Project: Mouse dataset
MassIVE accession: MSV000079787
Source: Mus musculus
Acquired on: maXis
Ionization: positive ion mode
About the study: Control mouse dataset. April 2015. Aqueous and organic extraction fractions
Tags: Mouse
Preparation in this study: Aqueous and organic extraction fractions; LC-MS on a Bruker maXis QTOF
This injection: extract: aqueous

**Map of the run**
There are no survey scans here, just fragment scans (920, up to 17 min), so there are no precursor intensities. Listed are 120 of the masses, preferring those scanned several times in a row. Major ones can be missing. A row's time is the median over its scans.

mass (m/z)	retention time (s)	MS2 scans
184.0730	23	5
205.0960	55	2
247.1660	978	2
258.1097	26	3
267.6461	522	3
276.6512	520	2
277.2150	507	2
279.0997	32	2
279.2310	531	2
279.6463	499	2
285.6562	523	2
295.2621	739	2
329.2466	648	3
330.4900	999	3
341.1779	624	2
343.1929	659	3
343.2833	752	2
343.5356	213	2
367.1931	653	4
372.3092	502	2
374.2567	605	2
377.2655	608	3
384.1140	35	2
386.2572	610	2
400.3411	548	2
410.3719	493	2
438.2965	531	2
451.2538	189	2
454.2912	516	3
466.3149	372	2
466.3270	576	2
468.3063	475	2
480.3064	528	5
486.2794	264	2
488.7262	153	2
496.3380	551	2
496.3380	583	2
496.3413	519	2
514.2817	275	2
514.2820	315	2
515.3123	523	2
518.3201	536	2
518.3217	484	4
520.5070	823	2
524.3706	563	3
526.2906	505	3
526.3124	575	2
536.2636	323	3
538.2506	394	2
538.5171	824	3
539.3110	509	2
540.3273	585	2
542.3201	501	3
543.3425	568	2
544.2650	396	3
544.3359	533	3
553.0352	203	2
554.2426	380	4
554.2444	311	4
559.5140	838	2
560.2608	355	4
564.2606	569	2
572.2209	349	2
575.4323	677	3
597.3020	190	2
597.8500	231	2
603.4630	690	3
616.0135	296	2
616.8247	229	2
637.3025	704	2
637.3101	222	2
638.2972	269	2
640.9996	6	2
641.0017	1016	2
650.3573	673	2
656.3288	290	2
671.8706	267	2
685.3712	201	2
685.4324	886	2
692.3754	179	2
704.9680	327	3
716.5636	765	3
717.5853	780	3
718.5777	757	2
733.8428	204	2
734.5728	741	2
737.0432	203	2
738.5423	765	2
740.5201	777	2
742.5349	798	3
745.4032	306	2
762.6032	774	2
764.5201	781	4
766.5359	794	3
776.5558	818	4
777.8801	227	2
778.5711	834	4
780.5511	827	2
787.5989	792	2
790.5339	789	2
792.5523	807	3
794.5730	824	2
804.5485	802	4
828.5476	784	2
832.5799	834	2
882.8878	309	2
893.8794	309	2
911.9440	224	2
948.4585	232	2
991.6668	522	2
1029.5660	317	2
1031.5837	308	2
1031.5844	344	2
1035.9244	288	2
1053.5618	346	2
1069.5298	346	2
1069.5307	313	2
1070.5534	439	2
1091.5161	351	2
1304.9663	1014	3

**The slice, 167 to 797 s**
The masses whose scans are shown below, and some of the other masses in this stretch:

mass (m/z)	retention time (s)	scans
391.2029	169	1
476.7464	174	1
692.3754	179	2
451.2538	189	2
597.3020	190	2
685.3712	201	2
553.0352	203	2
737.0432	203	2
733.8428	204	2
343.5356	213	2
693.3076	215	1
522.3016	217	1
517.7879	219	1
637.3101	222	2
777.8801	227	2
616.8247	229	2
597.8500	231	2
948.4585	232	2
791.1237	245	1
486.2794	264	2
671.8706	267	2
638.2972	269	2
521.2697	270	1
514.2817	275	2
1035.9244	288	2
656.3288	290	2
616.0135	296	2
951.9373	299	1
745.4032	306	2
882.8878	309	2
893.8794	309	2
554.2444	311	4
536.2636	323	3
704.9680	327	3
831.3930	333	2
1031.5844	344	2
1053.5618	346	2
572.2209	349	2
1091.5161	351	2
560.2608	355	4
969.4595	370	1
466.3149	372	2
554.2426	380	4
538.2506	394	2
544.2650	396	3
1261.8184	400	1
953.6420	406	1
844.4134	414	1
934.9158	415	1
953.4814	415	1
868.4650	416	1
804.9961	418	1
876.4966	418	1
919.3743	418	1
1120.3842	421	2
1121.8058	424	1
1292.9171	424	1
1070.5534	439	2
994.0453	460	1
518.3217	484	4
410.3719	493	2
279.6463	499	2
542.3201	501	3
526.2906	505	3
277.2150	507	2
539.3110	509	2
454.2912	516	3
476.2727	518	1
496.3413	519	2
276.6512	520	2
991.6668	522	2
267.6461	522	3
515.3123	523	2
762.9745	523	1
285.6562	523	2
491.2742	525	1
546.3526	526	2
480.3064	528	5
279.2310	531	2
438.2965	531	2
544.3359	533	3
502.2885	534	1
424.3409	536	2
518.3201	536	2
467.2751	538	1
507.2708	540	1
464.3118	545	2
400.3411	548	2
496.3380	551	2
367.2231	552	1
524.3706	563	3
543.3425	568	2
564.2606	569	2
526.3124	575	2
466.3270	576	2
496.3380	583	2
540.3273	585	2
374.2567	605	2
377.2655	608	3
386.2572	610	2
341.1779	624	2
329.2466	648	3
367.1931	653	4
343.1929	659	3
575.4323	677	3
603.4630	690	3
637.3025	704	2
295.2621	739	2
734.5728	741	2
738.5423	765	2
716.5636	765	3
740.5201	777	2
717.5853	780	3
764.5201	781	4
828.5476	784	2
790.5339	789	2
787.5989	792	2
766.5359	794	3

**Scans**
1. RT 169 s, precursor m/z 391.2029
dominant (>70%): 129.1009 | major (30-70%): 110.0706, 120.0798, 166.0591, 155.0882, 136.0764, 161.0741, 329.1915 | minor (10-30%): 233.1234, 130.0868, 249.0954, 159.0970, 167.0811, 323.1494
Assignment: Fragments with one fitting formula: 136.0764 C8H10NO+, 130.0868 C6H12NO2+. Commonly read as 136.0764 (tyrosine immonium), though other structures fit. Formula: undetermined. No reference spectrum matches.

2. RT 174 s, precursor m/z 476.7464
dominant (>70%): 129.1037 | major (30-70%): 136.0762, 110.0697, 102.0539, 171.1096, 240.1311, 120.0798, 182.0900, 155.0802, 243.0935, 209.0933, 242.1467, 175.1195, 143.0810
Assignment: Fragments with one fitting formula: 136.0762 C8H10NO+, 102.0539 C4H8NO2+. Commonly read as 136.0762 (tyrosine immonium), though other structures fit. Formula: undetermined. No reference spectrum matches.

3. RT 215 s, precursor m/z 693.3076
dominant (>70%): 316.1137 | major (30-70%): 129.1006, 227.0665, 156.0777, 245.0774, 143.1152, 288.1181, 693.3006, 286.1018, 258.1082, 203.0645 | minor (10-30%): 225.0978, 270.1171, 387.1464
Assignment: Formula: undetermined. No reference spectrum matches.

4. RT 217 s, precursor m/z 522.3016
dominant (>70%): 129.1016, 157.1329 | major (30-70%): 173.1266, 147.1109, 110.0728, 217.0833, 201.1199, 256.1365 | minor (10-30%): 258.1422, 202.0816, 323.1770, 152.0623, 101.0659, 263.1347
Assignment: Formula: undetermined. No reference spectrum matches.

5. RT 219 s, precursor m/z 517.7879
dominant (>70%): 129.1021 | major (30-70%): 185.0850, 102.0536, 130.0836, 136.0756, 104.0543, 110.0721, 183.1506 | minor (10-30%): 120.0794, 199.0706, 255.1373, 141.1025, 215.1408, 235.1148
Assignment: Fragments with one fitting formula: 102.0536 C4H8NO2+. Formula: undetermined. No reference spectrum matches.

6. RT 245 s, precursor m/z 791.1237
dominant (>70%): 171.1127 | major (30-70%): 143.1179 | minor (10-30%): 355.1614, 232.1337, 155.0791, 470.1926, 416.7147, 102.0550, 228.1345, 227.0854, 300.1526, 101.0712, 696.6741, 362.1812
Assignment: Fragments with one fitting formula: 102.0550 C4H8NO2+, 101.0712 C4H9N2O+. Formula: undetermined. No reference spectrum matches.

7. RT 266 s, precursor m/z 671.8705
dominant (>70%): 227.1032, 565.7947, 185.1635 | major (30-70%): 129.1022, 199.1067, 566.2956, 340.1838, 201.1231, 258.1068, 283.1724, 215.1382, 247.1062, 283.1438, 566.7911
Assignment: Formula: undetermined. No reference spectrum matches.

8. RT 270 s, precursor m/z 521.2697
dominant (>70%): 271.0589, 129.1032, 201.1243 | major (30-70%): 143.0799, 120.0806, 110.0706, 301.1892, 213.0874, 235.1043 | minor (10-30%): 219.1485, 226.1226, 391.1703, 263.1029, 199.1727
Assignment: Fragments with one fitting formula: 120.0806 C8H10N+. Commonly read as 120.0806 (phenylalanine immonium), though other structures fit. Formula: undetermined. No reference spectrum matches.

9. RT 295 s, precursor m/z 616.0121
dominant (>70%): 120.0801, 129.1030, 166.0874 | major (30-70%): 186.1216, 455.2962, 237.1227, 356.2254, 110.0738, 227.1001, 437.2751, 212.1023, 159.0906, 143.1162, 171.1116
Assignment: Fragments with one fitting formula: 120.0801 C8H10N+. Commonly read as 120.0801 (phenylalanine immonium), though other structures fit. Formula: undetermined. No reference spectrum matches.

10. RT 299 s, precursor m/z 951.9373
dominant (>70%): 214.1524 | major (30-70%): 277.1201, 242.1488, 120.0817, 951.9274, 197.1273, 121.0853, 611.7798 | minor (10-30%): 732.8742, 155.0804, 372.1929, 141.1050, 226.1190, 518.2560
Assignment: Fragments with one fitting formula: 121.0853 C5H13O3+, 120.0817 C8H10N+. Commonly read as 120.0817 (phenylalanine immonium), though other structures fit. Formula: undetermined. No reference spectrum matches.

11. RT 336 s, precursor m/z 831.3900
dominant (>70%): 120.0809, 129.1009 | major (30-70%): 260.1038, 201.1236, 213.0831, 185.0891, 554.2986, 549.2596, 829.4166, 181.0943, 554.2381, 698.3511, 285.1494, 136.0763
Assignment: Fragments with one fitting formula: 136.0763 C8H10NO+, 120.0809 C8H10N+. Commonly read as 136.0763 (tyrosine immonium), 120.0809 (phenylalanine immonium), though other structures fit. Formula: undetermined. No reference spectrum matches.

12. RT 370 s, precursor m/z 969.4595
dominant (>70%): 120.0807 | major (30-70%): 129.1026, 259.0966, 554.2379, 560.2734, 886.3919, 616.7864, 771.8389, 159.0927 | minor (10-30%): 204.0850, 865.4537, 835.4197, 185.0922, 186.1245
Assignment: Fragments with one fitting formula: 120.0807 C8H10N+. Commonly read as 120.0807 (phenylalanine immonium), though other structures fit. Formula: undetermined. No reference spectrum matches.

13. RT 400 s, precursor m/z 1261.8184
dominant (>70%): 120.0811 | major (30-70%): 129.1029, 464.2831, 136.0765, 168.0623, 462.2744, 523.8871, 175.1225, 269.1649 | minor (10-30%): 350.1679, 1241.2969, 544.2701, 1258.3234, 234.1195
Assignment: Fragments with one fitting formula: 136.0765 C8H10NO+, 120.0811 C8H10N+. Commonly read as 136.0765 (tyrosine immonium), 120.0811 (phenylalanine immonium), though other structures fit. Formula: undetermined. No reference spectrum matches.

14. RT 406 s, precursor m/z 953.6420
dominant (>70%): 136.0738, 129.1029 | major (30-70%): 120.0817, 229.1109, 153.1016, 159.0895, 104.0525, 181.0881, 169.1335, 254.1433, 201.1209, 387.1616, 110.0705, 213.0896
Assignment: Fragments with one fitting formula: 120.0817 C8H10N+. Commonly read as 120.0817 (phenylalanine immonium), though other structures fit. Formula: undetermined. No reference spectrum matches.

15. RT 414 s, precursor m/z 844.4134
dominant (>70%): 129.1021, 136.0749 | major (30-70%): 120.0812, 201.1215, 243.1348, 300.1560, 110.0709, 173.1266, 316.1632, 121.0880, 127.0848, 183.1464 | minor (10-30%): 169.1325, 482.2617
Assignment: Fragments with one fitting formula: 120.0812 C8H10N+. Commonly read as 120.0812 (phenylalanine immonium), though other structures fit. Formula: undetermined. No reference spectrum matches.

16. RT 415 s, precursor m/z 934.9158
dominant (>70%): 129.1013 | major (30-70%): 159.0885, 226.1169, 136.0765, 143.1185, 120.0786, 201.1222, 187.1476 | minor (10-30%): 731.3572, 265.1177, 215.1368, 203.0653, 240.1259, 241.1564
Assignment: Fragments with one fitting formula: 143.1185 C7H15N2O+, 136.0765 C8H10NO+. Commonly read as 136.0765 (tyrosine immonium), though other structures fit. Formula: undetermined. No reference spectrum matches.

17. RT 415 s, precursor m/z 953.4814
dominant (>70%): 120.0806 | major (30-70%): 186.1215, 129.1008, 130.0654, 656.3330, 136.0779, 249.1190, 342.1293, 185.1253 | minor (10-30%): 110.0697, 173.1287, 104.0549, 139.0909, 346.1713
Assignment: Fragments with one fitting formula: 130.0654 C9H8N+, 120.0806 C8H10N+. Commonly read as 130.0654 (indole methylene), 120.0806 (phenylalanine immonium), though other structures fit. Formula: undetermined. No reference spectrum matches.

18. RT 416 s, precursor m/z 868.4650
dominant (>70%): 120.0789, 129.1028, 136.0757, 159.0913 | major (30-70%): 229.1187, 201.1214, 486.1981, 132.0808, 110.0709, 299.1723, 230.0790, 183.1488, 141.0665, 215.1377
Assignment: Fragments with one fitting formula: 132.0808 C9H10N+. Formula: undetermined. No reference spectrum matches.

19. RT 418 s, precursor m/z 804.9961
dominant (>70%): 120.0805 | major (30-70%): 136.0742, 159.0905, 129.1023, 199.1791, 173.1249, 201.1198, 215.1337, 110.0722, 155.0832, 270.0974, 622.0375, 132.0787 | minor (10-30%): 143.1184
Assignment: Fragments with one fitting formula: 143.1184 C7H15N2O+, 120.0805 C8H10N+. Commonly read as 120.0805 (phenylalanine immonium), though other structures fit. Formula: undetermined. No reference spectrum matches.

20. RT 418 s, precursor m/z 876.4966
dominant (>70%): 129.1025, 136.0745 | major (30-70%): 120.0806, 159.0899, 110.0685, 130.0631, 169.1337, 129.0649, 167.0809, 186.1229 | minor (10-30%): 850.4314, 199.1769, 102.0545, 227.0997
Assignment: Fragments with one fitting formula: 120.0806 C8H10N+, 102.0545 C4H8NO2+. Commonly read as 120.0806 (phenylalanine immonium), though other structures fit. Formula: undetermined. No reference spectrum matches.

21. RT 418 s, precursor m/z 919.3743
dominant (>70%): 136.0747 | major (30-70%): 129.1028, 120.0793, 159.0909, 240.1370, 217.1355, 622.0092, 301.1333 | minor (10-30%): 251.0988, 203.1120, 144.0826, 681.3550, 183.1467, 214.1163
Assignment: Formula: undetermined. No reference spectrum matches.

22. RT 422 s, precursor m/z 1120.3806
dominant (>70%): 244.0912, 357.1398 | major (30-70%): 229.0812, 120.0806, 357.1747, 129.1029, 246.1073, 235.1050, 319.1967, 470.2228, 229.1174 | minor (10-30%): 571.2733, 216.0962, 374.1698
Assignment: Fragments with one fitting formula: 120.0806 C8H10N+. Commonly read as 120.0806 (phenylalanine immonium), though other structures fit. Formula: undetermined. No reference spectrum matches.

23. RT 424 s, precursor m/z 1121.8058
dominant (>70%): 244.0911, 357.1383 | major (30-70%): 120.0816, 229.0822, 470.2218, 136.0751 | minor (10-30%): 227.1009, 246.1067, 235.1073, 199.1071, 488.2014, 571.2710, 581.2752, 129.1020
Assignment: Fragments with one fitting formula: 120.0816 C8H10N+. Commonly read as 120.0816 (phenylalanine immonium), though other structures fit. Formula: undetermined. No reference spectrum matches.

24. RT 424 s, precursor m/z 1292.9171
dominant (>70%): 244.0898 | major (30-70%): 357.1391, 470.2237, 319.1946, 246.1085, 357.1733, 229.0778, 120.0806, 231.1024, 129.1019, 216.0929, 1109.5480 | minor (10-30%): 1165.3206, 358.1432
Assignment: Fragments with one fitting formula: 120.0806 C8H10N+. Commonly read as 120.0806 (phenylalanine immonium), though other structures fit. Formula: undetermined. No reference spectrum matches.

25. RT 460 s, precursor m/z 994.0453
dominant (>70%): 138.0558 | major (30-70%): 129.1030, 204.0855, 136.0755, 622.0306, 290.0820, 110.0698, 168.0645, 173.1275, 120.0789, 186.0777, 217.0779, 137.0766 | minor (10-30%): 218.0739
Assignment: Fragments with one fitting formula: 138.0558 C7H8NO2+. Formula: undetermined. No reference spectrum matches.

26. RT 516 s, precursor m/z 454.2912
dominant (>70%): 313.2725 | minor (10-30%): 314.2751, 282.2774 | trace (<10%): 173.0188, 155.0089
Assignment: LPE 16:0, C21H44NO7P, [M+H]+; lysophosphatidylethanolamine by its class-specific fragments.
Annotated peaks: 313.2725 = C19H37O3+ loss of C2H8NO4P; 282.2774 = C18H36NO+ loss of C3H9O6P; 155.0089 = C3H8O5P+

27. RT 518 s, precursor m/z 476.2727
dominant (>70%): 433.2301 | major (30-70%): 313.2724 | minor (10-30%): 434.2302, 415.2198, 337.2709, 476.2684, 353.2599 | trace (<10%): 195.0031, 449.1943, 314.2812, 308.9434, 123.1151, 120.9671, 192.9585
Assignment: Comes out with scan 26, and the two masses fit one molecule, C21H44NO7P, as [M+H]+ there and [M+Na]+ here. A weak lead: LPE 16:0, C21H44NO7P, [M+Na]+. (p = 0.64).
Annotated peaks: 476.2684 = C21H44NNaO7P+ (precursor); 434.2302 = C18H38NNaO7P+ loss of C3H6; 433.2301 = C19H39NaO7P+ loss of C2H5N; 415.2198 = C19H37NaO6P+ loss of C2H7NO; 337.2709 = C19H38NaO3+ loss of C2H6NO4P; 313.2724 = C19H37O3+ loss of C2H7NNaO4P; 195.0031 = C3H9NaO6P+; 120.9671 = C2H2O4P+

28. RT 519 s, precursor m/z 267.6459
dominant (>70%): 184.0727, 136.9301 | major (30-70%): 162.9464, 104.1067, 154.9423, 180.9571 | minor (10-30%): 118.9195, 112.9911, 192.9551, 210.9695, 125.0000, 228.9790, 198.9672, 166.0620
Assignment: Likely inorganic or metal-containing ion. A better scan would help confirm this. (p = 0.77)

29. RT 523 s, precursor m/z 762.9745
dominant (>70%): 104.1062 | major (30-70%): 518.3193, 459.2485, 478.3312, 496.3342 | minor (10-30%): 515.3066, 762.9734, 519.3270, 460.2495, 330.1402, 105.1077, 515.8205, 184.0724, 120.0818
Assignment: Fragments with one fitting formula: 120.0818 C8H10N+, 104.1062 C5H14NO+. Commonly read as 104.1062 (choline), though other structures fit. Formula: undetermined. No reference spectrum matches.

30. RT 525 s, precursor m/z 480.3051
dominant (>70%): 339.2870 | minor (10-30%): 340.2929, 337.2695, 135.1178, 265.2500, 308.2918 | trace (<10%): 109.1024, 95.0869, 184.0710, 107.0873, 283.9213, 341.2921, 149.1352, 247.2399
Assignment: Ion formula C23H47NO7P+; adduct and structure open. (p = 0.97). Likely class: Glycerophospholipids. A better scan would help confirm this.
Annotated peaks: 339.2870 = C21H39O3+ loss of C2H8NO4P; 308.2918 = C20H38NO+ loss of C3H9O6P; 265.2500 = C18H33O+; 247.2399 = C18H31+; 135.1178 = C10H15+

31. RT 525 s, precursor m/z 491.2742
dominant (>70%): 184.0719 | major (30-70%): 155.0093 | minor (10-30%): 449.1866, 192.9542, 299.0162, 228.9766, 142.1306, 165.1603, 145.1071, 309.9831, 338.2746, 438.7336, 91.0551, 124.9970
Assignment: Fragments with one fitting formula: 145.1071 C5H13N4O+, 91.0551 C7H7+. Formula: undetermined. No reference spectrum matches.

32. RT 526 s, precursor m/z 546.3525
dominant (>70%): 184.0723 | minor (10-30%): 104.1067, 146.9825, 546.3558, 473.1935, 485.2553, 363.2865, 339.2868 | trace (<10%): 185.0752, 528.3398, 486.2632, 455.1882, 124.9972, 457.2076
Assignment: A weak lead: LPC 20:3, C28H52NO7P, [M+H]+. (p = 0.68).
Annotated peaks: 546.3558 = C28H53NO7P+ (precursor); 528.3398 = C28H51NO6P+ loss of H2O; 363.2865 = C23H39O3+ loss of C5H14NO4P; 339.2868 = C21H39O3+; 184.0723 = C5H15NO4P+; 146.9825 = C4H4O4P+; 104.1067 = C5H14NO+

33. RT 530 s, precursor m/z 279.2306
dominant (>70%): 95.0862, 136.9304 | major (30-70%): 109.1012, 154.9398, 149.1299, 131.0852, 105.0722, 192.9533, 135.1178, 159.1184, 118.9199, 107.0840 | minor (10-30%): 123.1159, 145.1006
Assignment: Ion formula C18H31O2+; adduct and structure open. Much of the strong signal is not assigned to this ion.

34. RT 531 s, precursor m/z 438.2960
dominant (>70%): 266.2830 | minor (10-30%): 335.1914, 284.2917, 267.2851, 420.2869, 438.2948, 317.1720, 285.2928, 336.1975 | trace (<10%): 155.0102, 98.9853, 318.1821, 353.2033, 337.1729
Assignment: Probably LPE O-16:1, C21H44NO6P, as [M+H]+. (p = 0.76).
Annotated peaks: 438.2948 = C21H45NO6P+ (precursor); 420.2869 = C21H43NO5P+ loss of H2O; 266.2830 = C18H36N+ loss of C3H9O6P; 155.0102 = C3H8O5P+; 98.9853 = H4O4P+

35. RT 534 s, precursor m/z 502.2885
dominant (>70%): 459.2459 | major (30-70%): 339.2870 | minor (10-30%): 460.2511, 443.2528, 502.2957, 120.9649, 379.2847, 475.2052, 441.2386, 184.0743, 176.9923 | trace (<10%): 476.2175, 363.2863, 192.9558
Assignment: Likely formula C23H46NO7P ([M+Na]+, ion C23H46NNaO7P+). (p = 0.98). Likely class: Glycerophospholipids.
Annotated peaks: 459.2459 = C21H41NaO7P+ loss of C2H5N; 441.2386 = C21H39NaO6P+ loss of C2H7NO; 363.2863 = C21H40NaO3+ loss of C2H6NO4P; 176.9923 = C3H7NaO5P+

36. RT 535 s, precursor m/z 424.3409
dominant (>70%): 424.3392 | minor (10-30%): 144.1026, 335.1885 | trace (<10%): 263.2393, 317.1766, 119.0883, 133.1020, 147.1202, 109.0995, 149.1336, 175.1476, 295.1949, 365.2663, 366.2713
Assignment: Best ion formula, uncertain: C25H46NO4+.

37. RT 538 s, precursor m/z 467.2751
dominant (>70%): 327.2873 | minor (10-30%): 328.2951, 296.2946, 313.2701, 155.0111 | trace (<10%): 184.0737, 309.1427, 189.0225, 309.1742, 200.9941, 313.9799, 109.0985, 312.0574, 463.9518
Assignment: Best ion formula, uncertain: C22H44O8P+. (p = 0.69). Likely class: Glycerophospholipids.
Annotated peaks: 327.2873 = C20H39O3+ loss of C2H5O5P; 200.9941 = C7H6O5P+; 155.0111 = C3H8O5P+

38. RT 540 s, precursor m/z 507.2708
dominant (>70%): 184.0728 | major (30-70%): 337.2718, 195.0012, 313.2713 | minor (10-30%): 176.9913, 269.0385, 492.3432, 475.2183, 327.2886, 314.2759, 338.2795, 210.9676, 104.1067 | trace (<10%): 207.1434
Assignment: Fragments with one fitting formula: 104.1067 C5H14NO+. Formula: undetermined. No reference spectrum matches.

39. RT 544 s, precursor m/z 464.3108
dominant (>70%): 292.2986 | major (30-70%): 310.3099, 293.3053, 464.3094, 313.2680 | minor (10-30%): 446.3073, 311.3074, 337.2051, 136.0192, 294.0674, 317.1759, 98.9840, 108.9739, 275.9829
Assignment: Best ion formula, uncertain: C23H47NO6P+.

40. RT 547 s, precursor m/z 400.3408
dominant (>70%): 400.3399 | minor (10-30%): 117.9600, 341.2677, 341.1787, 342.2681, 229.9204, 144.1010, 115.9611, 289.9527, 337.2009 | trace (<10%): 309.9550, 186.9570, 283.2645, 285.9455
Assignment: Best ion formula, uncertain: C23H46NO4+.

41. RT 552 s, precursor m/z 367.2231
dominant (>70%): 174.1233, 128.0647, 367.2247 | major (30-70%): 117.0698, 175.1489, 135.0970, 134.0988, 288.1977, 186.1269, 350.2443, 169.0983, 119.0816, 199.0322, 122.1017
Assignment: Best ion formula, uncertain: C22H32NaO3+. Much of the strong signal is not assigned to this ion.

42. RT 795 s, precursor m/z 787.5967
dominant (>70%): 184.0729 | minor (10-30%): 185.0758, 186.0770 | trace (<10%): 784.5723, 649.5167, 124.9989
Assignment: Best ion formula, uncertain: C44H85NO8P+. The selected precursor is its M+1 isotope peak. (p = 0.56)

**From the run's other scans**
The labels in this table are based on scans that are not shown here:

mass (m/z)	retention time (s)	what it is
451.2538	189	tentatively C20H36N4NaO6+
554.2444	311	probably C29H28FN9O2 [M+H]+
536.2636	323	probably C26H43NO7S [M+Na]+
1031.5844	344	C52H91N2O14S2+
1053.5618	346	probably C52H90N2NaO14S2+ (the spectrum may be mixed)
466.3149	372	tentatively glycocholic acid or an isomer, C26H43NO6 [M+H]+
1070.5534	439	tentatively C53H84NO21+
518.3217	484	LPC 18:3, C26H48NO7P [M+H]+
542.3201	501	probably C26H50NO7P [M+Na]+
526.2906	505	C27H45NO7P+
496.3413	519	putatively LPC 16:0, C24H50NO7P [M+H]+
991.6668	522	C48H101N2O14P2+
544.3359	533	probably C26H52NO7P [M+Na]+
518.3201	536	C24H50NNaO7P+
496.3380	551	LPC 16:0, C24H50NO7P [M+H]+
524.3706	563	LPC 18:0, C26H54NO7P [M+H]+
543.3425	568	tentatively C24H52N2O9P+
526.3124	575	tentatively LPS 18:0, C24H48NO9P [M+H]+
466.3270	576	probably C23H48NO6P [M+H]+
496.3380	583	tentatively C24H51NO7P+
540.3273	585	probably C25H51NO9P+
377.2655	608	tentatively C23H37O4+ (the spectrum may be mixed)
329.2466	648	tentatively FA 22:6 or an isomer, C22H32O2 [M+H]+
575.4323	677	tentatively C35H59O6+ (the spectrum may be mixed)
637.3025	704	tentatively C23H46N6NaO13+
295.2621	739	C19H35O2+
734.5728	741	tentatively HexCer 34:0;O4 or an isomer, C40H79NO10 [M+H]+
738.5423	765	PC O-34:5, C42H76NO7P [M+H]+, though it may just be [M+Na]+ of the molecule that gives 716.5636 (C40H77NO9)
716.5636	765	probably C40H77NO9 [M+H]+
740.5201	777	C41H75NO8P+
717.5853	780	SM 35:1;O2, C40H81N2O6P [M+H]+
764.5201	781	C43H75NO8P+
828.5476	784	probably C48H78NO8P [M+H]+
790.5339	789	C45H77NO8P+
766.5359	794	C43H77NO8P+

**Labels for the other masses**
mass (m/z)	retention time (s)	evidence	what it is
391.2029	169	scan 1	not assigned
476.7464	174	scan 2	not assigned
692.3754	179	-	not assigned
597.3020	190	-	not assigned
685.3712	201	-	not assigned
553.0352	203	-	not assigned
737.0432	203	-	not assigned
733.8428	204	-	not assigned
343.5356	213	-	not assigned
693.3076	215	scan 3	not assigned
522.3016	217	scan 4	not assigned
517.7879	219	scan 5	not assigned
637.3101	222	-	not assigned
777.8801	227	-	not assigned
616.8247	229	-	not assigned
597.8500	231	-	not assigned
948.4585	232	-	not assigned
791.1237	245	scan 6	not assigned
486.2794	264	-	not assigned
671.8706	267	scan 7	not assigned
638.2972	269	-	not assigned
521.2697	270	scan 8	not assigned
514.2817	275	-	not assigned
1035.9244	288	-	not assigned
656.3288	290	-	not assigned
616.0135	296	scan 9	not assigned
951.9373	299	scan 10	not assigned
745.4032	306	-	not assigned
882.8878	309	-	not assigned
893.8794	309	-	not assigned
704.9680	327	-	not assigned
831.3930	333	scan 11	not assigned
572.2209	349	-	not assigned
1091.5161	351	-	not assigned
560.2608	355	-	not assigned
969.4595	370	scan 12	not assigned
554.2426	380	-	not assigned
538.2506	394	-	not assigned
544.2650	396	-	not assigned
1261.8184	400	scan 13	not assigned
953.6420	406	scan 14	not assigned
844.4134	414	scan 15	not assigned
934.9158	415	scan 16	not assigned
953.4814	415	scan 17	not assigned
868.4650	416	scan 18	not assigned
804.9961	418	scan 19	not assigned
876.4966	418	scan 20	not assigned
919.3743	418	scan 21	not assigned
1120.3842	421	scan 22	not assigned
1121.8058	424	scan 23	not assigned
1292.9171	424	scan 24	not assigned
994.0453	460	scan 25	not assigned
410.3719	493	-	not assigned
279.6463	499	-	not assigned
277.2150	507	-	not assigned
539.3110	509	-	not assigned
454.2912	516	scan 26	LPE 16:0, C21H44NO7P [M+H]+
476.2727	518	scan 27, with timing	probably [M+Na]+ of the molecule that gives 454.2912 (LPE 16:0)
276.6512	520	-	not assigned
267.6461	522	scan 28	probably an inorganic or metal-containing ion
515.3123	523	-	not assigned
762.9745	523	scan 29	not assigned
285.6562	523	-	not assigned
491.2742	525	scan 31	not assigned
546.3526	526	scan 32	tentatively LPC 20:3, C28H52NO7P [M+H]+
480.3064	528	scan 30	probably C23H47NO7P+
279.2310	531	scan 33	probably C18H31O2+ (the spectrum may be mixed)
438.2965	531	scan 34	likely LPE O-16:1, C21H44NO6P [M+H]+
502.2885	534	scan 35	probably C23H46NO7P [M+Na]+
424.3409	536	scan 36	tentatively C25H46NO4+
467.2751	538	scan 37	tentatively C22H44O8P+
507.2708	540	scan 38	not assigned
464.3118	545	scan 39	tentatively C23H47NO6P+
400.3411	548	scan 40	tentatively C23H46NO4+
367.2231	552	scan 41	tentatively C22H32NaO3+ (the spectrum may be mixed)
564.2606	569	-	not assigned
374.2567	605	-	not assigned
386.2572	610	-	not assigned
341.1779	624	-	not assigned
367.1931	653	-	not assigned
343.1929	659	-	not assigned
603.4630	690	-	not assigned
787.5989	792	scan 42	perhaps an isotope peak of C44H85NO8P+

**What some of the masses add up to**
- At 516 s, 2 masses probably come from one molecule, LPE 16:0 (C21H44NO7P): 454.2912 [M+H]+ and 476.2727 [M+Na]+.